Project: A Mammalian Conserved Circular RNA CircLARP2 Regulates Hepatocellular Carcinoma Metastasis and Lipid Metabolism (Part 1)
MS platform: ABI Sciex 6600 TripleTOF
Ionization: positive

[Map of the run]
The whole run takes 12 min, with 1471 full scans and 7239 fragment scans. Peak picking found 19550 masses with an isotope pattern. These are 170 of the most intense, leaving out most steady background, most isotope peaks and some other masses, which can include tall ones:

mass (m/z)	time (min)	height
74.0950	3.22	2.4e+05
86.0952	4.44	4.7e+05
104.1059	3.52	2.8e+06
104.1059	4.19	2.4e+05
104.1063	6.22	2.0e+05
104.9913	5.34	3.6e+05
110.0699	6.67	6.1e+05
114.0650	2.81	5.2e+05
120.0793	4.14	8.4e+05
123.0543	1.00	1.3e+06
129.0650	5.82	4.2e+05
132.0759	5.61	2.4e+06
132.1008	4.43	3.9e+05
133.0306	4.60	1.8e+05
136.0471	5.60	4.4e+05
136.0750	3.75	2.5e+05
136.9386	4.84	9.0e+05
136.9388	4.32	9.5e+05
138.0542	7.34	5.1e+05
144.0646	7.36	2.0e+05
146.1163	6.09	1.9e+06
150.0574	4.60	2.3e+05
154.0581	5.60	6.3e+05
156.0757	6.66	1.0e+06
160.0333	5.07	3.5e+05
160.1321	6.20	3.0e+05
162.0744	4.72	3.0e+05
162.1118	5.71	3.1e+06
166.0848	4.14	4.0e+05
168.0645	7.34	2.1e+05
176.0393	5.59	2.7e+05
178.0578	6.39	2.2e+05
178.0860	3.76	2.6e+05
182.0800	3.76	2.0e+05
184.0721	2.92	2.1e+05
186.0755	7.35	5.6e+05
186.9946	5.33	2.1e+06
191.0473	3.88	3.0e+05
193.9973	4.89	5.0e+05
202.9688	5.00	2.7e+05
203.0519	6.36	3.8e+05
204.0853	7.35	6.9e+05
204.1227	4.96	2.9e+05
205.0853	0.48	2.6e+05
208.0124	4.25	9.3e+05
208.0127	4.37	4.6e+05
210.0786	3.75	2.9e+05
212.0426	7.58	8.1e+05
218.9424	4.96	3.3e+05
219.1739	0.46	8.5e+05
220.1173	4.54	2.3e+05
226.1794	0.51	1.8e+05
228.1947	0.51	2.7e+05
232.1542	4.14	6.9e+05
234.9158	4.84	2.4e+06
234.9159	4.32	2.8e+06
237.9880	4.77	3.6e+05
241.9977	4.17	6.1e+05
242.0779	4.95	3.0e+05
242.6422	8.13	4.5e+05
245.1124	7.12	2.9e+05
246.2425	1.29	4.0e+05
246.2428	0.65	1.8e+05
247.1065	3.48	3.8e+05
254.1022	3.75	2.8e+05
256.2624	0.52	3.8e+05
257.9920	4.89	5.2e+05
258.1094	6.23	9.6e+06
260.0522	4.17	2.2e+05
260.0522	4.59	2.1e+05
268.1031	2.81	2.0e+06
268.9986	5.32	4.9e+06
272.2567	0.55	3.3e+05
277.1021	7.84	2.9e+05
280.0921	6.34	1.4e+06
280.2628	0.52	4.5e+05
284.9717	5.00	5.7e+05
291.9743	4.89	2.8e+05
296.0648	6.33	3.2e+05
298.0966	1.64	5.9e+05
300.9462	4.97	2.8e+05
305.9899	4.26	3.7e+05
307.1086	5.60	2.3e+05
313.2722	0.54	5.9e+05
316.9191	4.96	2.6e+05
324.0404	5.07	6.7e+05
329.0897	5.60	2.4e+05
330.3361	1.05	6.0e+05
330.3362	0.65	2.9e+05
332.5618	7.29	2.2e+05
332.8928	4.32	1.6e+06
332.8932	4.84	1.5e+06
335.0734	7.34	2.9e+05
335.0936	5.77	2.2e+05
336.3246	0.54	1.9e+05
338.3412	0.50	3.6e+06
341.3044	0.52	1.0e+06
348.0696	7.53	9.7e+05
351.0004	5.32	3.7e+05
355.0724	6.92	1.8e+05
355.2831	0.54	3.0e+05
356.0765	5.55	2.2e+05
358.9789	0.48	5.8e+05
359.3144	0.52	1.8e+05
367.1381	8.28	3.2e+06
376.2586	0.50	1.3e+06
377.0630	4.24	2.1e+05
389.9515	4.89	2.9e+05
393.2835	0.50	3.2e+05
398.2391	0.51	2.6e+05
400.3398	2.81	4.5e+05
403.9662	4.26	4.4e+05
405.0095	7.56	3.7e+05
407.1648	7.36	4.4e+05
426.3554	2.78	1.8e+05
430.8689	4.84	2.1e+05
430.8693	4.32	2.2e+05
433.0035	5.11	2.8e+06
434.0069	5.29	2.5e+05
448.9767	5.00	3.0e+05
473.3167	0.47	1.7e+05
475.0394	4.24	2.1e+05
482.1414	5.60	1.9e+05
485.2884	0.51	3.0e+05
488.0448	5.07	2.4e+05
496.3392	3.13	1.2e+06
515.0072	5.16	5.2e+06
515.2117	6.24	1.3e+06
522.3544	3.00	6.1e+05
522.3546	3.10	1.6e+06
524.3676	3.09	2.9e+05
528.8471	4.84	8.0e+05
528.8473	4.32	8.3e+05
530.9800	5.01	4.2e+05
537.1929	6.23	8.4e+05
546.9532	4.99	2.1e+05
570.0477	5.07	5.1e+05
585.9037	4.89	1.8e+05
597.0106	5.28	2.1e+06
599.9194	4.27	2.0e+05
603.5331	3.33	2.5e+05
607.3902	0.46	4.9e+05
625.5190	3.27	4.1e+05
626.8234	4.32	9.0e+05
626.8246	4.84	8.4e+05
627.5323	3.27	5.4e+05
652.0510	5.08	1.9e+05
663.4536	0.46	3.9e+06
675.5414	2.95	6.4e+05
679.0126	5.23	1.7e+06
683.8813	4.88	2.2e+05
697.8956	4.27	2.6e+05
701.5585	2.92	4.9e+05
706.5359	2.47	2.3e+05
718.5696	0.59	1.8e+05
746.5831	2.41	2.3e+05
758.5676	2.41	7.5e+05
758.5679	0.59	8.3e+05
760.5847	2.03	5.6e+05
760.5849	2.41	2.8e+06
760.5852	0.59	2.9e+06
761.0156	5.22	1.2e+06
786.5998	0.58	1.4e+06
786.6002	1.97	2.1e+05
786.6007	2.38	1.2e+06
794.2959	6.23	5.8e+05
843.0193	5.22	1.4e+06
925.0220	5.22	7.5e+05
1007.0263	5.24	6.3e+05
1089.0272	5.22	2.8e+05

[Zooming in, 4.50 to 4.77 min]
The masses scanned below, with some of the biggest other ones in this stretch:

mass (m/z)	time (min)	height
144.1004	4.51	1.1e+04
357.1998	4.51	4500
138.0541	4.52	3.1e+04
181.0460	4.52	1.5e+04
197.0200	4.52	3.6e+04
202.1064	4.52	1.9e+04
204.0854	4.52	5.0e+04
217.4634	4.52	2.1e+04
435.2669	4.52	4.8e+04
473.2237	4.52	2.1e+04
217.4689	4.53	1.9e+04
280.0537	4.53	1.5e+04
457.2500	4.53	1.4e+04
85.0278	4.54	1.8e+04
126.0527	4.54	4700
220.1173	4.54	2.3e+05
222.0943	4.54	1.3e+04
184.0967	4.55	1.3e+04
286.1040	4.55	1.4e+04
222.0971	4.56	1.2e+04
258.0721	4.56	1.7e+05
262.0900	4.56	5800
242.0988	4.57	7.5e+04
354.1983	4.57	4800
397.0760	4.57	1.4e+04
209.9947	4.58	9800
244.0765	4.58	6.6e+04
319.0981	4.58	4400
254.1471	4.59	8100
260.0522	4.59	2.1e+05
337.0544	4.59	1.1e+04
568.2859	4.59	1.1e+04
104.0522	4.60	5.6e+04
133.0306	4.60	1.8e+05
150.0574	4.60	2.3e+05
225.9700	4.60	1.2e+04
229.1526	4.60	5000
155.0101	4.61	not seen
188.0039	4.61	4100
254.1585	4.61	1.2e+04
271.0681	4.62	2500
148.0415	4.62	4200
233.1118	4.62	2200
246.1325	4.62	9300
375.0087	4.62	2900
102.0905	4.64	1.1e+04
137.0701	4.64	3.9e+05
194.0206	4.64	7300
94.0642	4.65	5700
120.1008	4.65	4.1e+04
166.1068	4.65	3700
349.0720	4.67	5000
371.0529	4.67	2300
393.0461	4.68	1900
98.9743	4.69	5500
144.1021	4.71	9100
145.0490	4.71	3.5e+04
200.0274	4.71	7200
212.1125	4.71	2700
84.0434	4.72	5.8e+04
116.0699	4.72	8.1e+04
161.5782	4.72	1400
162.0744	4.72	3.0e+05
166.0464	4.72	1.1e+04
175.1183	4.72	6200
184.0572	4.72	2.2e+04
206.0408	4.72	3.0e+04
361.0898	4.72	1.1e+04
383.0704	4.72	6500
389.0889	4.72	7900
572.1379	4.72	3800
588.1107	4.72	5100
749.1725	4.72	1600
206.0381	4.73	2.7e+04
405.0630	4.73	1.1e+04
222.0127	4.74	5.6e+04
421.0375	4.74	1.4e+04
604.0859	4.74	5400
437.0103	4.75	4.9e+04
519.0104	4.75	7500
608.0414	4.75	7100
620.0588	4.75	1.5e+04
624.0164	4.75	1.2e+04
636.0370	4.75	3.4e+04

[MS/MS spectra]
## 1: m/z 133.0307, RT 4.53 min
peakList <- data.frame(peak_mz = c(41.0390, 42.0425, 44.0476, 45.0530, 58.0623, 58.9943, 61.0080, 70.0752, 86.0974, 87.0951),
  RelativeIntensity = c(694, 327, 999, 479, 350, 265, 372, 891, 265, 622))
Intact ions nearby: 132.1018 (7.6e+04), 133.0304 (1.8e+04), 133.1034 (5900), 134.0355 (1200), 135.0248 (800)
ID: By mass alone: 41.0390 C3H5+.

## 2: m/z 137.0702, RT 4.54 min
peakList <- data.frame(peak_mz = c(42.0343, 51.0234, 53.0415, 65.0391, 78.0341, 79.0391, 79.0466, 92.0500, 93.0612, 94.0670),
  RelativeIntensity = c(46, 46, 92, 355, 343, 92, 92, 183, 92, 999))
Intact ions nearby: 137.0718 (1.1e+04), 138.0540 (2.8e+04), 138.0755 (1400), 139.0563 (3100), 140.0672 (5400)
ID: Composition C7H9N2O+; not identified further.

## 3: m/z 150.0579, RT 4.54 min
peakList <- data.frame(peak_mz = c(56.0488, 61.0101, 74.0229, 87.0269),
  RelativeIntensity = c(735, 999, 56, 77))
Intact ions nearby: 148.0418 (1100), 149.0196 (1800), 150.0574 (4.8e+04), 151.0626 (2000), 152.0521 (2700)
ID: C5H11NO2S, seen as [M+H]+. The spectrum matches Methionine, CSCCC(N)C(=O)O (MSI level 2).
Peak assignments:
  56.0488 C3H6N+ (loss of C2H6O2S)
  61.0101 C2H5S+ (loss of C3H7NO2)
  74.0229 C2H4NO2+ (loss of C3H8S)
  87.0269 C4H7S+ (loss of CH5NO2)

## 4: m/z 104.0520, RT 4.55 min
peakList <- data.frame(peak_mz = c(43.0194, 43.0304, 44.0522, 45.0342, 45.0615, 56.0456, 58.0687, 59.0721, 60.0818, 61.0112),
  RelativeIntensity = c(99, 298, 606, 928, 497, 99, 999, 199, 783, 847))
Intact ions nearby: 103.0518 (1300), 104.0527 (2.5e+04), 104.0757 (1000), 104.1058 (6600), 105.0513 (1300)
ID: Composition C4H10NS+; not identified further. This scan alone may not settle the call. Much of the strong signal is not assigned to this ion.

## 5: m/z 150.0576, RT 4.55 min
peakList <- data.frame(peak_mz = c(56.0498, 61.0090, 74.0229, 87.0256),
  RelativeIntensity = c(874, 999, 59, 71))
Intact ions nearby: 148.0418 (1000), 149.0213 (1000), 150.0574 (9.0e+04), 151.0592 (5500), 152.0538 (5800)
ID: [M+H]+, C5H11NO2S, CSCCC(N)C(=O)O, Methionine [level 2].
Peak assignments:
  56.0498 C3H6N+ (loss of C2H6O2S)
  74.0229 C2H4NO2+ (loss of C3H8S)
  87.0256 C4H7S+ (loss of CH5NO2)

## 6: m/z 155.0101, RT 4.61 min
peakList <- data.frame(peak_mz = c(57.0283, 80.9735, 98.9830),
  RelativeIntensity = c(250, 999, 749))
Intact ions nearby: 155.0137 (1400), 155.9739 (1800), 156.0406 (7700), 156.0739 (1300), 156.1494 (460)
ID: C3H8O5P+; most likely C3H7O5P as [M+H]+. No structure assigned.
Structure candidates for C3H7O5P [M+H]+, most likely first:
  hydroxyacetone phosphate, CC(=O)COP(=O)(O)O, p=0.12
  glycerol 1,2-cyclic phosphate, O=P1(O)OCC(CO)O1, p=0.05
  Propanoyl phosphate, CCC(=O)OP(=O)(O)O, p=0.05
  none of these, p=0.78
Peak assignments:
  80.9735 H2O3P+ (loss of C3H6O2)
  98.9830 H4O4P+ (loss of C3H4O)

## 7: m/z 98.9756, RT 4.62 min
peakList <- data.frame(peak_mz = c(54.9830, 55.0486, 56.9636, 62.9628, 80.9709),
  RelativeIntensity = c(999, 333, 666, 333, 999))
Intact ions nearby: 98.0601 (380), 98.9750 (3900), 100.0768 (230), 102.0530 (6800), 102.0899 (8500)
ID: Reads as inorganic or metal-containing ion.

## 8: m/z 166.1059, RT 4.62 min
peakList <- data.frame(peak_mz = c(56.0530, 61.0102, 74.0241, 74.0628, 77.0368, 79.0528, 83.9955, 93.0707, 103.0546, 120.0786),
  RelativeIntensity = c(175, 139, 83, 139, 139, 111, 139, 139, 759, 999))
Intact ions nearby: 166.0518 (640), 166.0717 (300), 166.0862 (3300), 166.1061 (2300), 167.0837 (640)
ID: Unknown. The spectrum may be mixed.

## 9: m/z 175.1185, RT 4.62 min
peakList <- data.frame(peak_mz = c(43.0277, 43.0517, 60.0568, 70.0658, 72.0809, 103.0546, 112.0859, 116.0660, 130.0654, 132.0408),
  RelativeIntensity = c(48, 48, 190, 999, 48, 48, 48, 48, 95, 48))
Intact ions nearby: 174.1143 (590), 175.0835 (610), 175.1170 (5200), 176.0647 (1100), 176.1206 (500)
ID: Level 2: Arginine | C6H14N4O2 | [M+H]+ | N=C(N)NCCCC(N)C(=O)O.
Peak assignments:
  70.0658 C4H8N+
  72.0809 C4H10N+
  112.0859 C5H10N3+ (loss of CH5NO2)

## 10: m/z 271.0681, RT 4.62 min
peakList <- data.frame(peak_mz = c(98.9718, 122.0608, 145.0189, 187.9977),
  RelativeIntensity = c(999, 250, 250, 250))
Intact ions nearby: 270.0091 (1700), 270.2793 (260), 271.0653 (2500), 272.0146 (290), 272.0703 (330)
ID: Tentative composition C9H16KN2O5+. This ion alone may not settle the call.
Peak assignments:
  122.0608 C7H8NO+

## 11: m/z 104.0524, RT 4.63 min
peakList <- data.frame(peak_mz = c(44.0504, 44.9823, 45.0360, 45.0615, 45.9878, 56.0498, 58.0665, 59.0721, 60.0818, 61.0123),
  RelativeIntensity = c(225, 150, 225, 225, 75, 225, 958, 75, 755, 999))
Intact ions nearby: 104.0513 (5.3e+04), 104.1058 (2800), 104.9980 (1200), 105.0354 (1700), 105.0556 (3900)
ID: Composition C4H10NS+; not identified further. This scan alone may not settle the call.

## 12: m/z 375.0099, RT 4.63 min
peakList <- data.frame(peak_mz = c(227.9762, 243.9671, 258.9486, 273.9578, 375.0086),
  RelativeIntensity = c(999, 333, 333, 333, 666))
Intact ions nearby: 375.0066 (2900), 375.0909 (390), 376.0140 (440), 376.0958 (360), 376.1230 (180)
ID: Reads as inorganic or metal-containing ion.

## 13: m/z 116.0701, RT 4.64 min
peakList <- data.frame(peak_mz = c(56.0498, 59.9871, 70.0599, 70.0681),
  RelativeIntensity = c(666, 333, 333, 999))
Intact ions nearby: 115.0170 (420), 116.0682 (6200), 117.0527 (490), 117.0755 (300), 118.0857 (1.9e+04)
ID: C5H10NO2+; most likely C5H9NO2 as [M+H]+. No structure assigned.

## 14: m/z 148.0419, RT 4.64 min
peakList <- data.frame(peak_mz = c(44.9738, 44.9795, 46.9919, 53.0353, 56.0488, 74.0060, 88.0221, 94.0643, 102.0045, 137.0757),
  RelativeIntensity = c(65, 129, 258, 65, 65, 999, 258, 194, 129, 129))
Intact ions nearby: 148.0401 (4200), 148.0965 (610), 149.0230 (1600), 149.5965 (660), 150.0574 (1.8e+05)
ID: Tentative composition C5H10NO2S+. This spectrum alone may not be enough to confirm it.
Peak assignments:
  44.9795 CHS+
  56.0488 C3H6N+ (loss of C2H4O2S)
  74.0060 C2H4NS+ (loss of C3H6O2)
  88.0221 C3H6NS+ (loss of C2H4O2)

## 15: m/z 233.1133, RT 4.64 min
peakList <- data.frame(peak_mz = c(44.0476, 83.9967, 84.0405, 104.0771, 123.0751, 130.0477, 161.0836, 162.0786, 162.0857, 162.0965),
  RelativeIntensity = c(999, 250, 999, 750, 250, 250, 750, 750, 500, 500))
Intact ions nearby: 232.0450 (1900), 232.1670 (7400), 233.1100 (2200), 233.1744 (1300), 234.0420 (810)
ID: Tentative composition C9H17N2O5+. This scan alone may not settle the call. Much of the strong signal is not assigned to this ion.

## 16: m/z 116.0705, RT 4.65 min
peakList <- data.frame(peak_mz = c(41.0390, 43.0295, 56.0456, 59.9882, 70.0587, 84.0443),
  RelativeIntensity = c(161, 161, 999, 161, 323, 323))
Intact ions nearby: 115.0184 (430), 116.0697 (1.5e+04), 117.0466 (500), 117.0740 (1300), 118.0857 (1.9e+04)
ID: C5H10NO2+; most likely C5H9NO2 as [M+H]+. No structure assigned. Much of the strong signal is not assigned to this ion.

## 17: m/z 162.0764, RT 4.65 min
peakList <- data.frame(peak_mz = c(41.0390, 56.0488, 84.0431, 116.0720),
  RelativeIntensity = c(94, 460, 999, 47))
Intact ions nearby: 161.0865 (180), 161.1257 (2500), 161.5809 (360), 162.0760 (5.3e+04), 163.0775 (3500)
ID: C6H12NO4+; most likely C6H11NO4 as [M+H]+. No structure assigned.
Structure candidates for C6H11NO4 [M+H]+, most likely first:
  Glutamic acid gamma methyl ester, COC(=O)CCC(N)C(=O)O, p=0.43
  methyl glutamate, COC(=O)C(N)CCC(=O)O, p=0.06
  none of these, p=0.51
Peak assignments:
  41.0390 C3H5+
  56.0488 C3H6N+
  84.0431 C4H6NO+ (loss of C2H6O3)

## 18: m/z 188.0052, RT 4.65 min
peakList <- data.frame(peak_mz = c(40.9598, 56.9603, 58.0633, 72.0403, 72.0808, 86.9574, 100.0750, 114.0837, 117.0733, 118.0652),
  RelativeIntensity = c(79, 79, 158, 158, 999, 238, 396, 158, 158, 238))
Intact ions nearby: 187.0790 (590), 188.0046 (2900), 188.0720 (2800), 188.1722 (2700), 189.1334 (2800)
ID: Unknown. The spectrum may be mixed.

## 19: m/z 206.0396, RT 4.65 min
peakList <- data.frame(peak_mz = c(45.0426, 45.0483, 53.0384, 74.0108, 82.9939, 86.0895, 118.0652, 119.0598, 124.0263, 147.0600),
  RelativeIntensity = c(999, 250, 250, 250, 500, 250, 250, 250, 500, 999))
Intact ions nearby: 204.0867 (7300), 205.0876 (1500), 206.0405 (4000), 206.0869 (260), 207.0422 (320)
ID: By mass alone: 118.0652 C8H8N+, 53.0384 C4H5+.

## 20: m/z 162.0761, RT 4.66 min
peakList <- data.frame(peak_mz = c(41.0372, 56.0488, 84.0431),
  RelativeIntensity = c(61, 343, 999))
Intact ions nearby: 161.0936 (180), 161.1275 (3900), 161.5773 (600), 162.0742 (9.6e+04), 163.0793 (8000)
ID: C6H12NO4+; most likely C6H11NO4 as [M+H]+. No structure assigned. Likely class: Carboxylic acids and derivatives.
Structure candidates for C6H11NO4 [M+H]+, most likely first:
  Glutamic acid gamma methyl ester, COC(=O)CCC(N)C(=O)O, p=0.43
  methyl glutamate, COC(=O)C(N)CCC(=O)O, p=0.06
  none of these, p=0.51
Peak assignments:
  41.0372 C3H5+
  56.0488 C3H6N+
  84.0431 C4H6NO+ (loss of C2H6O3)

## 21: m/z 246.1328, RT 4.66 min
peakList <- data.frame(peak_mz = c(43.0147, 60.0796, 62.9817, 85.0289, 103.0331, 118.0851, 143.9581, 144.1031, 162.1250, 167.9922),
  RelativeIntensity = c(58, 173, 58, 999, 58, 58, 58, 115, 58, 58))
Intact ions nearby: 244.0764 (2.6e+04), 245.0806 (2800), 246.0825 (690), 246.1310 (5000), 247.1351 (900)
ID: Lipid: CAR 4:1;O (C11H19NO5, [M+H]+).
Peak assignments:
  60.0796 C3H10N+
  85.0289 C4H5O2+
  118.0851 C5H12NO2+
  144.1031 C7H14NO2+

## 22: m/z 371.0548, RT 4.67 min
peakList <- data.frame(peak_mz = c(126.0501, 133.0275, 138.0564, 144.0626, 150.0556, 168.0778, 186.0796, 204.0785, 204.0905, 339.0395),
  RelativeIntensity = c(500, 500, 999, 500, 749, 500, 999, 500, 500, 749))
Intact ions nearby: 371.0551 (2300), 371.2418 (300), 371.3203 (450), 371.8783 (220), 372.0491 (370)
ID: No annotation.

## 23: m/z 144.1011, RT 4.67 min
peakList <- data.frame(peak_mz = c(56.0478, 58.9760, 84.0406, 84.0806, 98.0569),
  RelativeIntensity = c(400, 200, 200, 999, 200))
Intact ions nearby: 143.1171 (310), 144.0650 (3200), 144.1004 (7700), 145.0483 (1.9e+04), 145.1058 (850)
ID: Composition C7H14NO2+; not identified further.
Peak assignments:
  84.0806 C5H10N+ (loss of C2H4O2)

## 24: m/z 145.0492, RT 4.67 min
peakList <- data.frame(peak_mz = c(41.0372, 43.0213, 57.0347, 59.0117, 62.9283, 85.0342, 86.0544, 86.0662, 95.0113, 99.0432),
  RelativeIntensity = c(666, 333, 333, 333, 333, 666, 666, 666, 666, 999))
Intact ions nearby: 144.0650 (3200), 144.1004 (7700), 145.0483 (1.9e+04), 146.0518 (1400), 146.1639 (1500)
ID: Composition C6H9O4+; not identified further. Much of the strong signal is not assigned to this ion.

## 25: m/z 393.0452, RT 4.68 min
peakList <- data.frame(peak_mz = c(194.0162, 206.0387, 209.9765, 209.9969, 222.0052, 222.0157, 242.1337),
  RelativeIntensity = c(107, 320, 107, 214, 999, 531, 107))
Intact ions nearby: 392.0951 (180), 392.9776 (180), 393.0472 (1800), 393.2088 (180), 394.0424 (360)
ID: Candidate ion formulas, none certain: C11H14N4O10P+ 0.09.

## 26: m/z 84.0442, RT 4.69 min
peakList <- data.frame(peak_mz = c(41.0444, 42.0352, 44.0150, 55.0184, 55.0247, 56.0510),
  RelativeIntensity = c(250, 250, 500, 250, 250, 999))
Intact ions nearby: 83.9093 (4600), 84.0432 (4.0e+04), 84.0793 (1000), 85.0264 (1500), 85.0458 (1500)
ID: Comes out with scan 16, whose fragments include this mass, so it may be a piece broken off in the ion source. Without that clue: Composition C4H6NO+; not identified further. May be an in-source fragment.

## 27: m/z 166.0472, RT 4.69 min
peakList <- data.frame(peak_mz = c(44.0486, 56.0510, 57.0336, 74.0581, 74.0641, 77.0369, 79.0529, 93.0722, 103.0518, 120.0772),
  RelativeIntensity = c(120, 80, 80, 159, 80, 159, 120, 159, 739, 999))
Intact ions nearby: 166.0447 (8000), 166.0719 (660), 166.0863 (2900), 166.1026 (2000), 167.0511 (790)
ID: Tentative composition C6H9NNaO3+. This ion alone may not settle the call. Much of the strong signal is not assigned to this ion.

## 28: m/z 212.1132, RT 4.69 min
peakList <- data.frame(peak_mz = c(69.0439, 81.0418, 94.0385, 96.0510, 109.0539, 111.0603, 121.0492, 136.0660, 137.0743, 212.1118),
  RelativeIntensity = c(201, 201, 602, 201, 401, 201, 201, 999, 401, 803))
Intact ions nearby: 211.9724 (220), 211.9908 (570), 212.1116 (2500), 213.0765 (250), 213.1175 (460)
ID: Mass differences fit C3H9NO2 to 121.0492. By mass alone: 69.0439 C3H5N2+.

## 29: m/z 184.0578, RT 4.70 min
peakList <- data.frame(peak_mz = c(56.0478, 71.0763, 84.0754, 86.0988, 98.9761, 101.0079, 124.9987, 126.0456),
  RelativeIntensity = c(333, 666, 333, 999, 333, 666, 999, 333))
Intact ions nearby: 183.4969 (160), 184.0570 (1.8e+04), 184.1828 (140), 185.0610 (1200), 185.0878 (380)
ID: Elutes with scan 17, and together they fit one molecule, C6H11NO4, as [M+H]+ there and [M+Na]+ here. That would make the ion C6H11NNaO4+.

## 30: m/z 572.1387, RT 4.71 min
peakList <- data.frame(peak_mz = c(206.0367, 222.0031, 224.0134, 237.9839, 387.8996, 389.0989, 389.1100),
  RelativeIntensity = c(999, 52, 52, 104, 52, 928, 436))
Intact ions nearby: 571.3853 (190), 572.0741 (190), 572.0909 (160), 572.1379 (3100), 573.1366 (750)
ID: Candidate ion formulas, none certain: C25H27NNaO13+ 0.19.

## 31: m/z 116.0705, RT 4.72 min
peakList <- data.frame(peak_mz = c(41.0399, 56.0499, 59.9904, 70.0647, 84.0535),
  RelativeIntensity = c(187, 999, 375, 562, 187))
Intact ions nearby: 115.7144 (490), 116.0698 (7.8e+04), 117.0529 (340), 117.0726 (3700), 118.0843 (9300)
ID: C5H10NO2+; most likely C5H9NO2 as [M+H]+. No structure assigned.
Structure candidates for C5H9NO2 [M+H]+, most likely first:
  Proline, O=C(O)C1CCCN1, p=0.18
  none of these, p=0.82
Peak assignments:
  41.0399 C3H5+ (loss of C2H5NO2)
  56.0499 C3H6N+ (loss of C2H4O2)
  70.0647 C4H8N+ (loss of CH2O2)

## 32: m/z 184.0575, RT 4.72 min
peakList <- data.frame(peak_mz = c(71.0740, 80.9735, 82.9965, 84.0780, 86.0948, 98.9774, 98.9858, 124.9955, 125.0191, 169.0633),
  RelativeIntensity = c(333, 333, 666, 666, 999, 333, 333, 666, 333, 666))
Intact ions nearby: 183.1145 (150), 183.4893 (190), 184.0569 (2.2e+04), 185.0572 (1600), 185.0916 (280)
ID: Elutes with scan 17, and together they fit one molecule, C6H11NO4, as [M+H]+ there and [M+Na]+ here. So this ion is probably C6H11NNaO4+.

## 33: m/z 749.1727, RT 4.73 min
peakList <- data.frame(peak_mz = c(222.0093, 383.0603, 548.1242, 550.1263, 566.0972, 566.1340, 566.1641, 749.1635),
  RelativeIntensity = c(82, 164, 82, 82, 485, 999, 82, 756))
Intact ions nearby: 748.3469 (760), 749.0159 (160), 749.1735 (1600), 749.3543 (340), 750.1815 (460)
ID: Candidate ion formulas, none certain: C25H37N2O24+ 0.09.

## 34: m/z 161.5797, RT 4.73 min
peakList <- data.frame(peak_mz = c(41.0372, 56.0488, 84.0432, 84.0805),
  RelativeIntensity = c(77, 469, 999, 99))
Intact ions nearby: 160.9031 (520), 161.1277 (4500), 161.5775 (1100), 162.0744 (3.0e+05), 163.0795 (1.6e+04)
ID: Unassigned. The spectrum may be mixed.

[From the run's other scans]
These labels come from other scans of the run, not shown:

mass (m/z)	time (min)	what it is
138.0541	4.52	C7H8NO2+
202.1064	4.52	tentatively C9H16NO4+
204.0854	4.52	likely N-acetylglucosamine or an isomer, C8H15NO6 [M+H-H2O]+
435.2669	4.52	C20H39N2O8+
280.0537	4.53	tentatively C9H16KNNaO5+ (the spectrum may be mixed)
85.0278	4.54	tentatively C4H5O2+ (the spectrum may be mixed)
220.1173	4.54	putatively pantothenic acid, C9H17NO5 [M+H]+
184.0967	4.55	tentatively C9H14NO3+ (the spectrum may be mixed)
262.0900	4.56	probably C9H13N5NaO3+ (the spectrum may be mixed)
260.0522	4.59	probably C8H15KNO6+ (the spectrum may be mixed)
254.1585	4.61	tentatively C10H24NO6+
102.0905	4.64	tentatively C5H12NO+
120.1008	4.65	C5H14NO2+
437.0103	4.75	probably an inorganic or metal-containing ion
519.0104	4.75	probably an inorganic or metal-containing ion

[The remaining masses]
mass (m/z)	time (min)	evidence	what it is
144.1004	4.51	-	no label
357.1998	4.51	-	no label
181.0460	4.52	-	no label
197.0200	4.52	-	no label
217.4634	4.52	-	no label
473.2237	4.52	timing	probably [M+K]+ of the molecule that gives 435.2669 (C20H38N2O8)
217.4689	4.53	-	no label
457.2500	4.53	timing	probably [M+Na]+ of the molecule that gives 435.2669 (C20H38N2O8)
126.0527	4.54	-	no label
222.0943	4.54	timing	probably [M+H]+ of the molecule that gives 204.0854 (likely N-acetylglucosamine or an isomer)
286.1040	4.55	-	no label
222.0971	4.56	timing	probably [M+H]+ of the molecule that gives 260.0522 (C8H15NO6)
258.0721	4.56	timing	probably [M+K]+ of the molecule that gives 220.1173 (putatively pantothenic acid)
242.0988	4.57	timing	probably [M+Na]+ of the molecule that gives 220.1173 (putatively pantothenic acid)
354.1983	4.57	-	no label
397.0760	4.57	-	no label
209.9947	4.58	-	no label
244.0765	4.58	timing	probably [M+Na]+ of the molecule that gives 260.0522 (C8H15NO6)
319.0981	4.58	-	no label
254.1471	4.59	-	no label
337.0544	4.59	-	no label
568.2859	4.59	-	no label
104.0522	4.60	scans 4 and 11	probably C4H10NS+ (the spectrum may be mixed)
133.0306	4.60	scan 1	no label
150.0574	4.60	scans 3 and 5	putatively Methionine, C5H11NO2S [M+H]+
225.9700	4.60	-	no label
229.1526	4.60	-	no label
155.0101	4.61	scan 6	probably C3H7O5P [M+H]+ (not in the survey scan, so doubtful)
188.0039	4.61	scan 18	no label
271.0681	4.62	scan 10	tentatively C9H16KN2O5+
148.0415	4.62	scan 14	tentatively C5H10NO2S+
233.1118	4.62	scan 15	tentatively C9H17N2O5+ (the spectrum may be mixed)
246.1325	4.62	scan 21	CAR 4:1;O, C11H19NO5 [M+H]+
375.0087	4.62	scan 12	probably an inorganic or metal-containing ion
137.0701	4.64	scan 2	probably C7H9N2O+
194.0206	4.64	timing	probably [M+2Na-H]+ of the molecule that gives 150.0574 (putatively Methionine)
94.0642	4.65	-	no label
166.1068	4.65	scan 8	no label
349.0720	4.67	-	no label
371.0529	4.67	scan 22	no label
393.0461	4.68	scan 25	no label
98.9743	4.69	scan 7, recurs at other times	probably an inorganic or metal-containing ion (perhaps background, or a peak's tail)
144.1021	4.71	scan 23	C7H14NO2+
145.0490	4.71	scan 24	probably C6H9O4+ (the spectrum may be mixed)
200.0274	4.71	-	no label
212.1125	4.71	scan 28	no label
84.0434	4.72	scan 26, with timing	C4H6NO+, probably an in-source fragment of the molecule that gives 162.0744 (C6H11NO4)
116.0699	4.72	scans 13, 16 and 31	probably C5H9NO2 [M+H]+
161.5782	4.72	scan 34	no label
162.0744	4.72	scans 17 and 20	probably C6H11NO4 [M+H]+
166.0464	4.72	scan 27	tentatively C6H9NNaO3+ (the spectrum may be mixed)
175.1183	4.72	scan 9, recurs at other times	putatively Arginine, C6H14N4O2 [M+H]+ (perhaps background, or a peak's tail)
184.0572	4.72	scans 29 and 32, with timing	probably [M+Na]+ of the molecule that gives 162.0744 (C6H11NO4)
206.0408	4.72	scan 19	no label
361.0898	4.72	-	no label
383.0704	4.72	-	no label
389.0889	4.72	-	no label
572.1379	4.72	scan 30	no label
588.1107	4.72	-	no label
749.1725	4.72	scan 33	no label
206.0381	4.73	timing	probably [M+2Na-H]+ of the molecule that gives 162.0744 (C6H11NO4)
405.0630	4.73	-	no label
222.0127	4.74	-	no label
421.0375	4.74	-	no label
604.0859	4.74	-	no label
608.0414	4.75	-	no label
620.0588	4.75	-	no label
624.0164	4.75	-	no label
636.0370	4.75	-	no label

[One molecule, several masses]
- At 4.52 min, 2 masses probably come from one molecule, likely N-acetylglucosamine or an isomer (C8H15NO6): 204.0854 [M+H-H2O]+ and 222.0943 [M+H]+.
- At 4.52 min, 3 masses probably come from one molecule, C20H38N2O8: 435.2669 [M+H]+, 457.2500 [M+Na]+ and 473.2237 [M+K]+.
- At 4.54 min, 3 masses probably come from one molecule, putatively pantothenic acid (C9H17NO5): 220.1173 [M+H]+, 242.0988 [M+Na]+ and 258.0721 [M+K]+.
- At 4.59 min, 3 masses probably come from one molecule, C8H15NO6: 260.0522 [M+K]+, 222.0971 [M+H]+ and 244.0765 [M+Na]+.
- At 4.60 min, 2 masses probably come from one molecule, putatively Methionine (C5H11NO2S): 150.0574 [M+H]+ and 194.0206 [M+2Na-H]+.
- At 4.72 min, 4 masses probably come from one molecule, C6H11NO4: 162.0744 [M+H]+, 184.0572 [M+Na]+, 206.0381 [M+2Na-H]+ and 84.0434 fragment.